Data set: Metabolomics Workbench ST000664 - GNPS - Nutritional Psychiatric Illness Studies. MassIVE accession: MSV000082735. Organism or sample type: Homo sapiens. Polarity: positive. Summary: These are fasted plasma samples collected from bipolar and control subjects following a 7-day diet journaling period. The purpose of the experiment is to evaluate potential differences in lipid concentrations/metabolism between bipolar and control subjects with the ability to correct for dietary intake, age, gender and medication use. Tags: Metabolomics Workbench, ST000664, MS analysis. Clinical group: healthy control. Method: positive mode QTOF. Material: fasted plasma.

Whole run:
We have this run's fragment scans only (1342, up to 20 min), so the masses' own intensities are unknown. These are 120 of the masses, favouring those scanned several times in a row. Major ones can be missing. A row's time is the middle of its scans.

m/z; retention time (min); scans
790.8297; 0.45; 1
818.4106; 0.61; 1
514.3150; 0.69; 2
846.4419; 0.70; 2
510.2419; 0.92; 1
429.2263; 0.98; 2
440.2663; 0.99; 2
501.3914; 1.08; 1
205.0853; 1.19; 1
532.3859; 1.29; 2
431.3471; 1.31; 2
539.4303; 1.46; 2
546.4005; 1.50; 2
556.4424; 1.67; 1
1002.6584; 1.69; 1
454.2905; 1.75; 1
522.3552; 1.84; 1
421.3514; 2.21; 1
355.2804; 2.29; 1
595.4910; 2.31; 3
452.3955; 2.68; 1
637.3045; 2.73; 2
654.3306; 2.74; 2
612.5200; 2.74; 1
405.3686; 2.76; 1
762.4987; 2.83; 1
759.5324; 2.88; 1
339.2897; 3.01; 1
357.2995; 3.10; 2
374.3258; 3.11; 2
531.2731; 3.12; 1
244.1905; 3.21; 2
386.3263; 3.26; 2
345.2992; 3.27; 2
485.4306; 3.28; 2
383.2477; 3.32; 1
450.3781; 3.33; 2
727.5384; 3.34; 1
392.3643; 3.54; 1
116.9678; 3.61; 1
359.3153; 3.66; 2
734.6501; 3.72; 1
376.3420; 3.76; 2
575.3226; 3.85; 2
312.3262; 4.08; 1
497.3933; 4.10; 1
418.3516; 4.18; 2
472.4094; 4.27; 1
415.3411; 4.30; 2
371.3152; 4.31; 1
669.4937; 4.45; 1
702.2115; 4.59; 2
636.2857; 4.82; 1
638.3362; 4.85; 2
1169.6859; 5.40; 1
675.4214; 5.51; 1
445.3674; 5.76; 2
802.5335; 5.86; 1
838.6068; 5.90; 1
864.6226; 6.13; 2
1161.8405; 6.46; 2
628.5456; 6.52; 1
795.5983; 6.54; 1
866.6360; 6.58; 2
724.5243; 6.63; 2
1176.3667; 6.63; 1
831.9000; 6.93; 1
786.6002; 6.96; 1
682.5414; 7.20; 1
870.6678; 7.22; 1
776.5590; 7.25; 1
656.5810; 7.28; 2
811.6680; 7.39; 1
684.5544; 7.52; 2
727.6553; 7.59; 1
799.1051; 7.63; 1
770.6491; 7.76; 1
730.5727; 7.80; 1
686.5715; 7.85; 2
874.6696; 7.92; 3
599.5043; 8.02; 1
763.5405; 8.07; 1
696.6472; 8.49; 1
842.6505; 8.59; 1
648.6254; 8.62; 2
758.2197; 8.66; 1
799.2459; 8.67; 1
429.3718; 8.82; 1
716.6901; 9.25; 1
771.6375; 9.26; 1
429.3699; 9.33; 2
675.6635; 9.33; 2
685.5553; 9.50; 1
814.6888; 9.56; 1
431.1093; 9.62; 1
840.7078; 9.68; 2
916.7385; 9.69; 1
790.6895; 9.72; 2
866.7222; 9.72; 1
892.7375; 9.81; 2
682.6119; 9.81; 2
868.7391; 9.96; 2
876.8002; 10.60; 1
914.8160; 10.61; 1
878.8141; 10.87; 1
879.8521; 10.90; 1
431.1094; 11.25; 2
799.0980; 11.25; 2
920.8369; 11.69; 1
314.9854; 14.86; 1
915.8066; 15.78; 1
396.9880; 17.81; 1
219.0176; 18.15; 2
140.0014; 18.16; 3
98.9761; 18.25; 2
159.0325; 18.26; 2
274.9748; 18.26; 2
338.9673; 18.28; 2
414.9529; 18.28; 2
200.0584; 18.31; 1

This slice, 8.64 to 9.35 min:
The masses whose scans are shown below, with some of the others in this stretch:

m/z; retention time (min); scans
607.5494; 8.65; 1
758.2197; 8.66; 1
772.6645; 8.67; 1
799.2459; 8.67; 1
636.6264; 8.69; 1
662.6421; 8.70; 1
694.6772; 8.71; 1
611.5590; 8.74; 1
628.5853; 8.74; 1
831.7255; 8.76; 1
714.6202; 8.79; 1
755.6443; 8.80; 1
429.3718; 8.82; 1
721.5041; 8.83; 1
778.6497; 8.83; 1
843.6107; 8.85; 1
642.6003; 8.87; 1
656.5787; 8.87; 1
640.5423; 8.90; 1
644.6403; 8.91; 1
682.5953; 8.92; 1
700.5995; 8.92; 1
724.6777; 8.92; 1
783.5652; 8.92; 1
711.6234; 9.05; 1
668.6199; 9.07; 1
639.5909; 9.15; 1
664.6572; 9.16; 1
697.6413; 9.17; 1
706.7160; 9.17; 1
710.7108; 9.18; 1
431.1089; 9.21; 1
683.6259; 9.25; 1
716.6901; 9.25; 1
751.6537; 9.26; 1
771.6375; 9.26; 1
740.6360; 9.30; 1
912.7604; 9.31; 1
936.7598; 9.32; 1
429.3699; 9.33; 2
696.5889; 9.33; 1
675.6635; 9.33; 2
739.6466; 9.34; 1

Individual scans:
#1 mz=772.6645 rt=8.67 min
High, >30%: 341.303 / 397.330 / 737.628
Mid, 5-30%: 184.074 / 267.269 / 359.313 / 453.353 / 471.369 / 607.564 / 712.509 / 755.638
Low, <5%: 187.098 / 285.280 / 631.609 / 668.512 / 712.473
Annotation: Likely formula C45H86O8 ([M+NH4]+, ion C45H90NO8+). Confidence 0.95. Likely class: Glycerolipids.
Peak assignments: 267.269 C18H35O+ | 397.330 C24H45O4+ | 471.369 C27H51O6+ | 607.564 C39H75O4+ loss of C6H15NO4 | 737.628 C45H85O7+ loss of H2O + NH3 | 755.638 C45H87O8+ loss of NH3

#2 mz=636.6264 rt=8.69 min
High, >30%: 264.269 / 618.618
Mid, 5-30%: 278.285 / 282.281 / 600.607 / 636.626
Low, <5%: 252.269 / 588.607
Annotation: Lipid: Cer 41:1;O2 (C41H81NO3, [M+H]+).
Peak assignments: 264.269 C18H34N+ | 278.285 C19H36N+ | 282.281 C18H36NO+ | 600.607 C41H78NO+ loss of 2 H2O | 618.618 C41H80NO2+ loss of H2O | 636.626 C41H82NO3+ (precursor)

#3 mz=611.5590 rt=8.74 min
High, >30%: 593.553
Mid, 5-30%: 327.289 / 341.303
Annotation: Tentative composition C38H75O5+.
Peak assignments: 327.289 C20H39O3+ | 593.553 C38H73O4+ loss of H2O

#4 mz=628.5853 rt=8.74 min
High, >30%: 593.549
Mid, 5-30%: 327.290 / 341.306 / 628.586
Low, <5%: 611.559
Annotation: Likely formula C38H74O5 ([M+NH4]+, ion C38H78NO5+). Confidence 0.99. Likely class: Glycerolipids.
Peak assignments: 327.290 C20H39O3+ | 341.306 C21H41O3+ | 593.549 C38H73O4+ loss of H2O + NH3 | 628.586 C38H78NO5+ (precursor)

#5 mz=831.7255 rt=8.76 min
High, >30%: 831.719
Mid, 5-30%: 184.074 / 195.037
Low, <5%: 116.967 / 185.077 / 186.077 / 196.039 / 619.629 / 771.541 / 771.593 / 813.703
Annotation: Level 3: SM 43:0;O2 | C48H99N2O6P | [M+H]+. Sum composition; the individual chains are not resolved.
Peak assignments: 184.074 C5H15NO4P+

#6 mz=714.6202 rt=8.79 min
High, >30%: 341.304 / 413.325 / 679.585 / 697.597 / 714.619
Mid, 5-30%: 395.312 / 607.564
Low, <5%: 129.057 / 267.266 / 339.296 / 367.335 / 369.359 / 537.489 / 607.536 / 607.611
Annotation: Neutral losses: NH3 to 697.597, H2O + NH3 to 679.585.

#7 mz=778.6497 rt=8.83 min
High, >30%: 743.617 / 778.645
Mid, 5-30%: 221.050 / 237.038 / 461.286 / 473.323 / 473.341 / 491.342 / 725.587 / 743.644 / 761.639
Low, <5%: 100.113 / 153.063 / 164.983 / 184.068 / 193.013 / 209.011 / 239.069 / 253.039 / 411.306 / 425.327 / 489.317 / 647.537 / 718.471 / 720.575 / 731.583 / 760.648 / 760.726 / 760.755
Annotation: Neutral losses: H2O + NH3 to 743.617. Fragments with one fitting formula: 100.113 C6H14N+.

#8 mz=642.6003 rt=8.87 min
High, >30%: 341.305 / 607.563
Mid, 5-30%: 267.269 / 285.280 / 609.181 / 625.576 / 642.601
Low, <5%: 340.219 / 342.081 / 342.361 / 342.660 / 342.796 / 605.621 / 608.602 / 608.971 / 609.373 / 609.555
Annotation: DG 18:0_18:0, C39H76O5, [M+NH4]+; diacylglycerol by its class-specific fragments.
Peak assignments: 267.269 C18H35O+ | 285.280 C18H37O2+ | 341.305 C21H41O3+ | 607.563 C39H75O4+ loss of H2O + NH3 | 625.576 C39H77O5+ loss of NH3 | 642.601 C39H80NO5+ (precursor)

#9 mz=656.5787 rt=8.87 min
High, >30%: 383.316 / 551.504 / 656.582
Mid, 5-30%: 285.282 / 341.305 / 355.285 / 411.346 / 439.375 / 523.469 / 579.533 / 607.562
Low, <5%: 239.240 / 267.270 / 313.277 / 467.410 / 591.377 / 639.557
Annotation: [M+NH4]+ of TG 36:0, C39H74O6 (rule-based lipid annotation).
Peak assignments: 267.270 C18H35O+ | 285.282 C18H37O2+ | 341.305 C21H41O3+ | 355.285 C21H39O4+ | 383.316 C23H43O4+ | 411.346 C25H47O4+ | 551.504 C35H67O4+ loss of C4H11NO2 | 579.533 C37H71O4+ loss of C2H7NO2 | 639.557 C39H75O6+ loss of NH3 | 656.582 C39H78NO6+ (precursor)

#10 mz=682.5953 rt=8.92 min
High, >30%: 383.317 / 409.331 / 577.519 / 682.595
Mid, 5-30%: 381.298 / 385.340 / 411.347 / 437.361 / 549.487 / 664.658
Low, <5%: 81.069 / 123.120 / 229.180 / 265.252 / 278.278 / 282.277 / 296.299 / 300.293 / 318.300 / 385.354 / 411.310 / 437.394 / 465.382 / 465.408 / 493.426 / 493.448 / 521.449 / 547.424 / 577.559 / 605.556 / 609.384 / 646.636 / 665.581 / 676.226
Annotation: [M+NH4]+ of TG 38:1, C41H76O6 (rule-based lipid annotation).
Peak assignments: 265.252 C18H33O+ | 381.298 C23H41O4+ | 383.317 C23H43O4+ | 409.331 C25H45O4+ | 411.347 C25H47O4+ | 437.361 C27H49O4+ | 549.487 C35H65O4+ loss of C6H15NO2 | 577.519 C37H69O4+ loss of C4H11NO2 | 605.556 C39H73O4+ loss of C2H7NO2 | 682.595 C41H80NO6+ (precursor)

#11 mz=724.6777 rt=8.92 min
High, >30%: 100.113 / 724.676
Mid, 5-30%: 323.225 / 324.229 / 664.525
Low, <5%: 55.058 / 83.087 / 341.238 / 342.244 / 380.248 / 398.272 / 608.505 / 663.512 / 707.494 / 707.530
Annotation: Fragments with one fitting formula: 100.113 C6H14N+, 83.087 C6H11+.

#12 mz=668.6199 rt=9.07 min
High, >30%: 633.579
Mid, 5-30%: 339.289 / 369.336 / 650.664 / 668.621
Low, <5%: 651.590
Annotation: Likely formula C41H78O5 ([M+NH4]+, ion C41H82NO5+). Confidence 0.99. Likely class: Glycerolipids.
Peak assignments: 339.289 C21H39O3+ | 369.336 C23H45O3+ | 633.579 C41H77O4+ loss of H2O + NH3 | 668.621 C41H82NO5+ (precursor)

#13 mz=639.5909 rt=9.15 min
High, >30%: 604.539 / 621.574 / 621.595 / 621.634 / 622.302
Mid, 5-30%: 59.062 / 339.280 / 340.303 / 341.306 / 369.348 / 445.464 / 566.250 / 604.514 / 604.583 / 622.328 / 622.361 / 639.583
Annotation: Tentative composition C40H79O5+.

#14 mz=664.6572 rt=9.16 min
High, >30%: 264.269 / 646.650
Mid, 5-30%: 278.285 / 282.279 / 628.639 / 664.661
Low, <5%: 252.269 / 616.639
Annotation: ceramide; Cer 43:1;O2; C43H85NO3; [M+H]+.
Peak assignments: 264.269 C18H34N+ | 278.285 C19H36N+ | 282.279 C18H36NO+ | 628.639 C43H82NO+ loss of 2 H2O | 646.650 C43H84NO2+ loss of H2O | 664.661 C43H86NO3+ (precursor)

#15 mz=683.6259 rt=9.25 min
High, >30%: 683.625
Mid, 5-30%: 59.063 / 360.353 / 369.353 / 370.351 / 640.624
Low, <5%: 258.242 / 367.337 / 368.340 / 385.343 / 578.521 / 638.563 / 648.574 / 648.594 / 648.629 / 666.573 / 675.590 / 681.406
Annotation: Neutral losses: H2O + NH3 to 648.594, HNCO to 640.624.

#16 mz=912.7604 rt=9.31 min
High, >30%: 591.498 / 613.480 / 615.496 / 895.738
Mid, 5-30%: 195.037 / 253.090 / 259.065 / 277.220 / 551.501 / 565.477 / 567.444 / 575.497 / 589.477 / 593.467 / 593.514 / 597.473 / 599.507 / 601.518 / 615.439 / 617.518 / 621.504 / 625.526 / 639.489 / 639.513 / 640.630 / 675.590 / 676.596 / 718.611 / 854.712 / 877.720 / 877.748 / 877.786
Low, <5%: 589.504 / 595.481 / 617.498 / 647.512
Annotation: The ion is C57H102NO7+. Confidence 0.93. Likely class: Glycerolipids.
Peak assignments: 551.501 C35H67O4+ | 567.444 C37H59O4+ | 589.504 C34H69O7+ | 591.498 C37H67O5+ | 593.467 C35H63NO6+• | 593.514 C37H69O5+ | 597.473 C35H65O7+ | 599.507 C39H67O4+ | 601.518 C39H69O4+ | 615.496 C39H67O5+ | 617.518 C39H69O5+ | 639.489 C40H65NO5+• | 675.590 C43H79O5+ | 895.738 C57H99O7+ loss of NH3

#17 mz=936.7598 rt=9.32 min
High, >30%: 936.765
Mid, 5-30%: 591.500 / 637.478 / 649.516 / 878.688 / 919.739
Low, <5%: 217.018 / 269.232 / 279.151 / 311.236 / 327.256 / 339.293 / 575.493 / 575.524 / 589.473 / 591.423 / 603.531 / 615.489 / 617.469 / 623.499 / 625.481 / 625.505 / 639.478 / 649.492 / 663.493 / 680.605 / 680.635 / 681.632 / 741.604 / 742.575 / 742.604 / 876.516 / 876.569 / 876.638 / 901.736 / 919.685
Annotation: Tentative composition C59H102NO7+. A better scan would help confirm this. Confidence 0.67.
Peak assignments: 311.236 C22H31O+ | 589.473 C36H63NO5+• | 591.423 C35H59O7+ | 591.500 C37H67O5+ | 625.481 C40H65O5+ | 625.505 C37H69O7+ | 649.516 C43H69O4+ | 681.632 C50H81+ | 741.604 C47H81O6+ loss of C12H21NO | 742.575 C46H78O7+• | 742.604 C46H80NO6+ loss of C13H22O | 878.688 C55H92NO7+ loss of C4H10 | 901.736 C59H97O6+ loss of H2O + NH3 | 919.739 C59H99O7+ loss of NH3 | 936.765 C59H102NO7+ (precursor)

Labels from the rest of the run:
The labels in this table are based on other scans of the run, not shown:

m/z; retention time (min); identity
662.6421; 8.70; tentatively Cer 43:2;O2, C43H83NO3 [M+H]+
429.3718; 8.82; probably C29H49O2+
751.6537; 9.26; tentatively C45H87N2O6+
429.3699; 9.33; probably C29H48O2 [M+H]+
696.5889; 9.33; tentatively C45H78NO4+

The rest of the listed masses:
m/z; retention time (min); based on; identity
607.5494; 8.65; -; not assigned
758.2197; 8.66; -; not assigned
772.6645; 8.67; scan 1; probably C45H86O8 [M+NH4]+
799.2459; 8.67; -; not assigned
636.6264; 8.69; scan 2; Cer 41:1;O2, C41H81NO3 [M+H]+
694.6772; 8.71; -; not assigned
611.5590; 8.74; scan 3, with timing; probably [M+H]+ of the molecule that gives 628.5853 (C38H74O5)
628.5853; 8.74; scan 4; probably C38H74O5 [M+NH4]+
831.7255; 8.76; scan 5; SM 43:0;O2, C48H99N2O6P [M+H]+
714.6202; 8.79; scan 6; not assigned
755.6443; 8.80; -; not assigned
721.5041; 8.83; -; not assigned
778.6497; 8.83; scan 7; not assigned
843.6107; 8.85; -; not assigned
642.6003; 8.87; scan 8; DG 18:0_18:0, C39H76O5 [M+NH4]+
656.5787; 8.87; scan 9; TG 36:0, C39H74O6 [M+NH4]+
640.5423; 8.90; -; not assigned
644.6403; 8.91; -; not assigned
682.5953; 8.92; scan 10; TG 38:1, C41H76O6 [M+NH4]+
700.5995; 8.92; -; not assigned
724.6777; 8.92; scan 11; not assigned
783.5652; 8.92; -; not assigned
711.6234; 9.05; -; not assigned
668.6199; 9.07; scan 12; probably C41H78O5 [M+NH4]+
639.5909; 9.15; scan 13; tentatively C40H79O5+
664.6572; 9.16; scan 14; Cer 43:1;O2, C43H85NO3 [M+H]+
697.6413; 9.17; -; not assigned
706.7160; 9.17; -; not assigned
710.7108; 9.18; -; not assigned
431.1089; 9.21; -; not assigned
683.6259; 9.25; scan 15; not assigned
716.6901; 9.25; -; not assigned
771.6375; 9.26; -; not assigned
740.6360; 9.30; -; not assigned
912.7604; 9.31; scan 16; C57H102NO7+
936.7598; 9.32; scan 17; tentatively C59H102NO7+
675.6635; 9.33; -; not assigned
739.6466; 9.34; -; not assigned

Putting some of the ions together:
- At 8.74 min, 2 masses probably come from one molecule, C38H74O5: 628.5853 [M+NH4]+ and 611.5590 [M+H]+.